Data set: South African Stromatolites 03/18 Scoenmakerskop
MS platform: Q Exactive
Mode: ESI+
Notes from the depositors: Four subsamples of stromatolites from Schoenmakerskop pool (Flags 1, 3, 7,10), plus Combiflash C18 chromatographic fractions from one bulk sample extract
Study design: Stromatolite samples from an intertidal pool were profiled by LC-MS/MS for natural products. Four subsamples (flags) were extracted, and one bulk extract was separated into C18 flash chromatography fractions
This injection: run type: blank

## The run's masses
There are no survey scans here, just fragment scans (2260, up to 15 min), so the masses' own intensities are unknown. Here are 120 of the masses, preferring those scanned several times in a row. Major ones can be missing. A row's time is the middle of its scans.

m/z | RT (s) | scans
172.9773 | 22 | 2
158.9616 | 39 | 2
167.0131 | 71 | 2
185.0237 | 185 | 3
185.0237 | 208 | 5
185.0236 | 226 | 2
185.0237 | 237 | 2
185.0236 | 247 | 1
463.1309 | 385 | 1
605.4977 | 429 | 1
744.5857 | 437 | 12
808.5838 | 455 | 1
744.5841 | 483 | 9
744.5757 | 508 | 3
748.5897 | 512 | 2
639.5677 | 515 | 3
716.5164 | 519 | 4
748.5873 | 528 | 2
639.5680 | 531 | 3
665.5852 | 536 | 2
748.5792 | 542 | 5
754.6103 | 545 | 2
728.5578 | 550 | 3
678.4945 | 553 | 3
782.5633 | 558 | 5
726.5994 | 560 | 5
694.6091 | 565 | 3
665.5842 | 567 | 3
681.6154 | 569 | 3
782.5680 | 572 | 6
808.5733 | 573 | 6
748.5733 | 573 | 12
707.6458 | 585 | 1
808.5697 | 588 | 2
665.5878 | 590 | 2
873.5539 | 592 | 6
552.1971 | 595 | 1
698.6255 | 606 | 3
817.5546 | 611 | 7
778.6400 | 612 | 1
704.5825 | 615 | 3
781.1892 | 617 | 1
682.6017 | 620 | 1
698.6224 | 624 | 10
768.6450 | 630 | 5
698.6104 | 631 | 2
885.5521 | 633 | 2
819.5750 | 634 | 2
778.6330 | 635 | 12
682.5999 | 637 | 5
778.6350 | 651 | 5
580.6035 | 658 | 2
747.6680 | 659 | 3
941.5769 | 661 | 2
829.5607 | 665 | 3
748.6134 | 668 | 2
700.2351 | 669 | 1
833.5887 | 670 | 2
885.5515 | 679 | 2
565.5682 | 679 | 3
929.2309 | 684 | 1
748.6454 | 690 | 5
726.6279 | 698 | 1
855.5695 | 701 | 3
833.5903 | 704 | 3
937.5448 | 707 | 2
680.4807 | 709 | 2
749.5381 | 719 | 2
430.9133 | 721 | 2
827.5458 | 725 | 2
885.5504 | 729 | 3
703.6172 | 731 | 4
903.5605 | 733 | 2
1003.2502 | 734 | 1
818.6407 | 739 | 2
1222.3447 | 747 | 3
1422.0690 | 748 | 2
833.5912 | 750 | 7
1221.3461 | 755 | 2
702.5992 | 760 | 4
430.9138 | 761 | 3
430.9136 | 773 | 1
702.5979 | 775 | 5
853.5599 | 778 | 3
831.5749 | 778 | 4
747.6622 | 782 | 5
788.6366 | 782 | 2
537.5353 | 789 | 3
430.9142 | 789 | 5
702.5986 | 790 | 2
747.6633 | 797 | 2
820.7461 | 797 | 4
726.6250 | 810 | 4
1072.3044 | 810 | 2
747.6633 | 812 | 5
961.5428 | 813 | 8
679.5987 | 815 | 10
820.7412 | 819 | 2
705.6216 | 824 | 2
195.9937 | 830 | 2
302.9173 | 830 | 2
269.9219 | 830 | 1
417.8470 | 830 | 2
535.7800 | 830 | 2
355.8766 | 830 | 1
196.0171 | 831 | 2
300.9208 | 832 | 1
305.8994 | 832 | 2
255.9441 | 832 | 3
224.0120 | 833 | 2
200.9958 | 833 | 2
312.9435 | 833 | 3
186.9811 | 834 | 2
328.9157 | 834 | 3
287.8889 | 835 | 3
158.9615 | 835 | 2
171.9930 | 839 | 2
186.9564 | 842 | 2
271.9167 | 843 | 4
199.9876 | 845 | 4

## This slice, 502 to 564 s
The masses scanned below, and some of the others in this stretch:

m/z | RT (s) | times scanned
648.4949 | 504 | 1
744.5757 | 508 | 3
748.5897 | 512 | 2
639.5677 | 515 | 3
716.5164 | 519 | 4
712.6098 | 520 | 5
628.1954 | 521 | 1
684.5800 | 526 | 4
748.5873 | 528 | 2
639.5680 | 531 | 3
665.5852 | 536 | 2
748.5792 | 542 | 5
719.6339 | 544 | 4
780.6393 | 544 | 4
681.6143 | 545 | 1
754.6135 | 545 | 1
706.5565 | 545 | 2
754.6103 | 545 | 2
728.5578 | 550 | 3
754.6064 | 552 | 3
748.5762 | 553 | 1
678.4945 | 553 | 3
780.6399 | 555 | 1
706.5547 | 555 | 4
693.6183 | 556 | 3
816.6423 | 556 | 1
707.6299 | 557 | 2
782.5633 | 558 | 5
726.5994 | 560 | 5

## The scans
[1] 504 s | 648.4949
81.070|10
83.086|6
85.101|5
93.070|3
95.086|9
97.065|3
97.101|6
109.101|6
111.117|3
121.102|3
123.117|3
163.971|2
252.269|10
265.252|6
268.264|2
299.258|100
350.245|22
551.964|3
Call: C35H71NO7P+; most likely C35H70NO7P as [M+H]+. No structure assigned. Class: Glycerophospholipids.

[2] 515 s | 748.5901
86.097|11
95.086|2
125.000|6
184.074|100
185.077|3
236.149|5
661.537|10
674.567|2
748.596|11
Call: [M+H]+ of PC 33:0, C41H82NO8P (rule-based lipid annotation).

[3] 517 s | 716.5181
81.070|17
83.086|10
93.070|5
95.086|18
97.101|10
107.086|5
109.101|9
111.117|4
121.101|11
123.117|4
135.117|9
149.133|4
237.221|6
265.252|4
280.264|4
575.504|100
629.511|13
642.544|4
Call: C39H75NO8P+; most likely C39H74NO8P as [M+H]+. No structure assigned. Class: Glycerophospholipids.

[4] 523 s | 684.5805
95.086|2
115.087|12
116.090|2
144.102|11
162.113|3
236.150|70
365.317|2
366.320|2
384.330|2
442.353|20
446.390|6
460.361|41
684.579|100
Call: [M+H]+ of DGTS 30:0, C40H77NO7 (rule-based lipid annotation).

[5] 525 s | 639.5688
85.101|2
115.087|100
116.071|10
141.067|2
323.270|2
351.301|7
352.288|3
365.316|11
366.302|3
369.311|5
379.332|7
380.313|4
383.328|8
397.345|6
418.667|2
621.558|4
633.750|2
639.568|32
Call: [M+H]+ of C38H74N2O5: NAOrn 16:0/17:0, CCCCCCCCCCCCCCCC(=O)OC(CCCCCCCC)CCCCCCCC(=O)NC(CCCN)C(=O)O, or an isomer much like it. Class: Carboxylic acids and derivatives.

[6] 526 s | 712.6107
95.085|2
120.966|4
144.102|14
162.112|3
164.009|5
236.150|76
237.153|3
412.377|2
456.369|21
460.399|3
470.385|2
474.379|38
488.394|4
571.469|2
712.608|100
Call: DGTS or DGTA betaine lipid; DGTS 32:0; C42H81NO7; [M+H]+. Only the total of carbons and double bonds is known.

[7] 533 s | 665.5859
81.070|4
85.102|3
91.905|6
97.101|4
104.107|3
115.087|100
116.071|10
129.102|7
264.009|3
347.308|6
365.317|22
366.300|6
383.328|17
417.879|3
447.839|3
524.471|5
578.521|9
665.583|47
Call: C40H77N2O5+; most likely C40H76N2O5 as [M+H]+. No structure assigned. Class: Carboxylic acids and derivatives.
Structure candidates for C40H76N2O5 [M+H]+, most likely first: CCCCCCCCC=CCCCCCCCC(=O)OC(CCCCCCCCCCCCCC)CC(=O)NC(CCCN)C(=O)O (in silico), p=0.18; CCCCCCCCC=CCCCCCCCC(=O)OC(CCCCCCCC)CCCCCCCC(=O)NC(CCCN)C(=O)O, p=0.09; something else, p=0.73

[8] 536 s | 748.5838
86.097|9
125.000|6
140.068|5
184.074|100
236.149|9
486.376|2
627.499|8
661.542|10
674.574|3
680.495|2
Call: PC 33:0, C41H82NO8P, [M+H]+; phosphatidylcholine by its class-specific fragments. Only the total of carbons and double bonds is known.

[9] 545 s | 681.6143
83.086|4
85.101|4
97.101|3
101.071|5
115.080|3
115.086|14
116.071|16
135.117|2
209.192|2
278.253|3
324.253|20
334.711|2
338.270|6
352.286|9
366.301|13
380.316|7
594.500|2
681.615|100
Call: C41H81N2O5+; most likely C41H80N2O5 as [M+H]+. No structure assigned. Class: Carboxylic acids and derivatives.
Structure candidates for C41H80N2O5 [M+H]+, most likely first: CCCCCCCCCCCCCCCCCCC(=O)OC(CCCCCCCC)CCCCCCCC(=O)NC(CCCN)C(=O)O, p=0.04; CCCCCCCCCCCCCCCCCCCCC(=O)OC(CCCCCCC)CCCCCCC(=O)NC(CCCN)C(=O)O, p=0.03; CCCCCCCCCCCCCCCCCC(=O)OC(CCCCCCCCC)CCCCCCCC(=O)NC(CCCN)C(=O)O, p=0.03; something else, p=0.90

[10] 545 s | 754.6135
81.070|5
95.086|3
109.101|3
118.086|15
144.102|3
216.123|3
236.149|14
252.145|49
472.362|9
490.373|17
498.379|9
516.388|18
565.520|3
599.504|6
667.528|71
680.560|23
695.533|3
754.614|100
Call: Low-mass fragments fit 118.086 C5H12NO2+, 81.070 C6H9+.

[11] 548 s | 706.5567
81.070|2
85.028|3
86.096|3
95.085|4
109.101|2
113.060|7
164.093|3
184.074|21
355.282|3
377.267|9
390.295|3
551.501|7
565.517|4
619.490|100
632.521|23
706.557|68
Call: Tentative composition C40H77NNaO7+.

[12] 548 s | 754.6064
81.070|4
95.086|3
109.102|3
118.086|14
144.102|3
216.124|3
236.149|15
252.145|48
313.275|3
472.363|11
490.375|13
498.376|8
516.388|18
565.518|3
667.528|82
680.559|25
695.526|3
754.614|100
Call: Low-mass fragments fit 118.086 C5H12NO2+, 81.070 C6H9+.

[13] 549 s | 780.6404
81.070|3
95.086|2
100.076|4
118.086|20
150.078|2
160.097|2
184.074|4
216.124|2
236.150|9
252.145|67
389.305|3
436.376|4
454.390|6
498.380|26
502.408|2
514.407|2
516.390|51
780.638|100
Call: Tentative composition C46H86NO8+.

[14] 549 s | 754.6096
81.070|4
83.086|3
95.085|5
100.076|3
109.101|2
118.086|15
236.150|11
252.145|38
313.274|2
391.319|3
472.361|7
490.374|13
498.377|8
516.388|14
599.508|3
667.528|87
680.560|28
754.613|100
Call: Low-mass fragments fit 118.086 C5H12NO2+, 95.085 C7H11+.

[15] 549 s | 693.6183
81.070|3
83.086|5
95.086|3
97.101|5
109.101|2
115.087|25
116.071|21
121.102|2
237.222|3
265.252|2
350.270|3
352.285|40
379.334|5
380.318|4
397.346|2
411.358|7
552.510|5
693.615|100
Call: C42H81N2O5+; most likely C42H80N2O5 as [M+H]+. No structure assigned. Class: Carboxylic acids and derivatives.
Structure candidates for C42H80N2O5 [M+H]+, most likely first: CCCCCCCCC=CCCCCCCCC(=O)OC(CCCCCCCCCC)CCCCCCCC(=O)NC(CCCN)C(=O)O, p=0.06; CCCCCCCCCCCCCCCC(CC(=O)NC(CCCN)C(=O)O)OC(=O)CCCCCCCCCC1CC1CCCCCC, p=0.06; CCCCCCCCCC=CCCCCCCCC(=O)OC(CCCCCCCCC)CCCCCCCC(=O)NC(CCCN)C(=O)O, p=0.04; something else, p=0.84

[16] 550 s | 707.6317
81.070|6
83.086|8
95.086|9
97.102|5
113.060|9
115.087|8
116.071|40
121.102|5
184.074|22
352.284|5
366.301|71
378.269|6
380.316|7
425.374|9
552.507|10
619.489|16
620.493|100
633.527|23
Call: Low-mass fragments fit 116.071 C5H10NO2+, 115.087 C5H11N2O+, 95.086 C7H11+, 83.086 C6H11+, 81.070 C6H9+.

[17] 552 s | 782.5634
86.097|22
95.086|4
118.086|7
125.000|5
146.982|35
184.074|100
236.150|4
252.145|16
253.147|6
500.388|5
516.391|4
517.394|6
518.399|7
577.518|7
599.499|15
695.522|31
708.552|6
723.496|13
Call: Tentative composition C42H82NNaO8P+. Another ion of the same compound would help confirm this.

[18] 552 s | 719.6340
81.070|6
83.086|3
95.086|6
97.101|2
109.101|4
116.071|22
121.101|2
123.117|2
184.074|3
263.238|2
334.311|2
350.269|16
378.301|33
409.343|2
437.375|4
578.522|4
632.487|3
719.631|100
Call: Low-mass fragments fit 116.071 C5H10NO2+, 109.101 C8H13+, 95.086 C7H11+, 83.086 C6H11+, 81.070 C6H9+. Ranked ion formulas (unconfirmed): C44H83N2O5+ 0.10.

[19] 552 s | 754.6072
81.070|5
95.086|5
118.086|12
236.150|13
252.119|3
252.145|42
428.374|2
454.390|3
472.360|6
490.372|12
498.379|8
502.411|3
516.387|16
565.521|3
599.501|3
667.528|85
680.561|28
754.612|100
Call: Low-mass fragments fit 118.086 C5H12NO2+, 95.086 C7H11+, 81.070 C6H9+.

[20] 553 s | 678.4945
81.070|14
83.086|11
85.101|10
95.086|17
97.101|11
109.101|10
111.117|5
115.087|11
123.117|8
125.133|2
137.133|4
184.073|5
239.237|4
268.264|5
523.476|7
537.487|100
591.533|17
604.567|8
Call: Low-mass fragments fit 115.087 C5H11N2O+, 97.101 C7H13+, 95.086 C7H11+, 83.086 C6H11+, 81.070 C6H9+.

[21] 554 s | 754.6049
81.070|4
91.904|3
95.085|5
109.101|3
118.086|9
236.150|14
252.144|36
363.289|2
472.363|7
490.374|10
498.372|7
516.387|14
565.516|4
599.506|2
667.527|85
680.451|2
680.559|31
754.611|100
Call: Low-mass fragments fit 118.086 C5H12NO2+, 95.085 C7H11+.

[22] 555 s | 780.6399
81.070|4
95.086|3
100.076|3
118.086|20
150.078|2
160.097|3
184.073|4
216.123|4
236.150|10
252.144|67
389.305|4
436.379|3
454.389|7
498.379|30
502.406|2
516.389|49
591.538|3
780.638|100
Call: Low-mass fragments fit 118.086 C5H12NO2+, 95.086 C7H11+, 81.070 C6H9+.

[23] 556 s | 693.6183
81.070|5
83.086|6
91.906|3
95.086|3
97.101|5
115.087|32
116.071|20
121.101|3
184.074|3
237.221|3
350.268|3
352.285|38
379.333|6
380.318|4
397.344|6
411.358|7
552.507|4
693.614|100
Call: C42H81N2O5+; most likely C42H80N2O5 as [M+H]+. No structure assigned. Class: Carboxylic acids and derivatives.
Structure candidates for C42H80N2O5 [M+H]+, most likely first: CCCCCCCCC=CCCCCCCCC(=O)OC(CCCCCCCCCC)CCCCCCCC(=O)NC(CCCN)C(=O)O, p=0.06; CCCCCCCCCCCCCCCC(CC(=O)NC(CCCN)C(=O)O)OC(=O)CCCCCCCCCC1CC1CCCCCC, p=0.06; CCCCCCCCCC=CCCCCCCCC(=O)OC(CCCCCCCCC)CCCCCCCC(=O)NC(CCCN)C(=O)O, p=0.04; something else, p=0.84

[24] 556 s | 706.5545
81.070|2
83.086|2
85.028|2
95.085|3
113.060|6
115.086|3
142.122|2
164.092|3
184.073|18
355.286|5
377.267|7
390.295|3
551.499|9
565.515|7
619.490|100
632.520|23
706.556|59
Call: Tentative composition C40H77NNaO7+.

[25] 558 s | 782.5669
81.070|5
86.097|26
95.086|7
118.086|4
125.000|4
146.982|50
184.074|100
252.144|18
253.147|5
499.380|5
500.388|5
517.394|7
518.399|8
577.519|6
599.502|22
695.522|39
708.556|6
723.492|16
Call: Losses from the precursor: C3H9N to 723.492. Tentative composition C44H81NO8P+. Class: Glycerophospholipids.

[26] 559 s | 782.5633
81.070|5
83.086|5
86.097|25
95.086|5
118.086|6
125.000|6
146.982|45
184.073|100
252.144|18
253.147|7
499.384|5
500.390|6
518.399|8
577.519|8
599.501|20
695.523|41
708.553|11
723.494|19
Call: Tentative composition C42H82NNaO8P+. Another ion of the same compound would help confirm this.

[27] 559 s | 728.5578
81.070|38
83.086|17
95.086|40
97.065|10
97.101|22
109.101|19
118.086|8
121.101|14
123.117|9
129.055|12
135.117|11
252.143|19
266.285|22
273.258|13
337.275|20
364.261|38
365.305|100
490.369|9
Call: C41H79NO7P+; most likely C41H78NO7P as [M+H]+. No structure assigned. Class: Glycerophospholipids.

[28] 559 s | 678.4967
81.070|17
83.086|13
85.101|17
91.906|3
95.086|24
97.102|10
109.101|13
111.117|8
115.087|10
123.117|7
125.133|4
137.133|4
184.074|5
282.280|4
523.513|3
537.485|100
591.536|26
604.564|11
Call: Tentative composition C39H68NO8+. This scan alone may not settle the call.

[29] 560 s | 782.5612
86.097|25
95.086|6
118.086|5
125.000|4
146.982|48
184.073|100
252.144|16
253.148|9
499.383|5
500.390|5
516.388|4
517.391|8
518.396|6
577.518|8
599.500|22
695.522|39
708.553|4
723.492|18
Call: Losses from the precursor: C3H9N to 723.492. Tentative composition C42H82NNaO8P+. Another ion of the same compound would help confirm this.

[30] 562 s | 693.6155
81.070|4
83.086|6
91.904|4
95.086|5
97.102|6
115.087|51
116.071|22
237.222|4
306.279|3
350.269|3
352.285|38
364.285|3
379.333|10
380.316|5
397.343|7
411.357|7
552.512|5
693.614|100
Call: C42H81N2O5+; most likely C42H80N2O5 as [M+H]+. No structure assigned. Class: Carboxylic acids and derivatives.
Structure candidates for C42H80N2O5 [M+H]+, most likely first: CCCCCCCCC=CCCCCCCCC(=O)OC(CCCCCCCCCC)CCCCCCCC(=O)NC(CCCN)C(=O)O, p=0.06; CCCCCCCCCCCCCCCC(CC(=O)NC(CCCN)C(=O)O)OC(=O)CCCCCCCCCC1CC1CCCCCC, p=0.06; CCCCCCCCCC=CCCCCCCCC(=O)OC(CCCCCCCCC)CCCCCCCC(=O)NC(CCCN)C(=O)O, p=0.04; something else, p=0.84

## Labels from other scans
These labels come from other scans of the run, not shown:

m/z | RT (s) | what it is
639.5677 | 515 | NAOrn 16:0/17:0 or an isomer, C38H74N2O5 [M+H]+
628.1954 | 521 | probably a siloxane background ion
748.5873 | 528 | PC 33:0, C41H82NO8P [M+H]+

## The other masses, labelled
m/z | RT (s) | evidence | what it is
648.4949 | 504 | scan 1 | probably C35H70NO7P [M+H]+
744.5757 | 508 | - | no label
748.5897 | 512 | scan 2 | PC 33:0, C41H82NO8P [M+H]+
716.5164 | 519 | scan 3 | probably C39H74NO8P [M+H]+
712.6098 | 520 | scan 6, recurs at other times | DGTS 32:0, C42H81NO7 [M+H]+ (perhaps background, or a peak's tail)
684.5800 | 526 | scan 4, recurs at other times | DGTS 30:0, C40H77NO7 [M+H]+ (perhaps background, or a peak's tail)
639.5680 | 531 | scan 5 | NAOrn 16:0/17:0 or an isomer, C38H74N2O5 [M+H]+
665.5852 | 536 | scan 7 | probably C40H76N2O5 [M+H]+
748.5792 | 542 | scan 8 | PC 33:0, C41H82NO8P [M+H]+
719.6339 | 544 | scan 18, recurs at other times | no label (perhaps background, or a peak's tail)
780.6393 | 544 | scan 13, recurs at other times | tentatively C46H86NO8+ (perhaps background, or a peak's tail)
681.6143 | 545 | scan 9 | probably C41H80N2O5 [M+H]+
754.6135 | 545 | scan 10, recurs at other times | no label (perhaps background, or a peak's tail)
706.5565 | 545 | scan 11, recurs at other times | tentatively C40H77NNaO7+ (perhaps background, or a peak's tail)
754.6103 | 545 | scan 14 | no label
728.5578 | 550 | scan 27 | probably C41H78NO7P [M+H]+
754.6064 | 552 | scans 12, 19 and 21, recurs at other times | no label (perhaps background, or a peak's tail)
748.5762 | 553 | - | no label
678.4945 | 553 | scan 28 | tentatively C39H68NO8+
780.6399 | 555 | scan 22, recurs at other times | no label (perhaps background, or a peak's tail)
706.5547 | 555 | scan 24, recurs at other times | tentatively C40H77NNaO7+ (perhaps background, or a peak's tail)
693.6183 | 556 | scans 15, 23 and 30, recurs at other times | probably C42H80N2O5 [M+H]+ (perhaps background, or a peak's tail)
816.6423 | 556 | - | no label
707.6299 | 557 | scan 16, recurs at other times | no label (perhaps background, or a peak's tail)
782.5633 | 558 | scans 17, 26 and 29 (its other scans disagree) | tentatively C42H82NNaO8P+
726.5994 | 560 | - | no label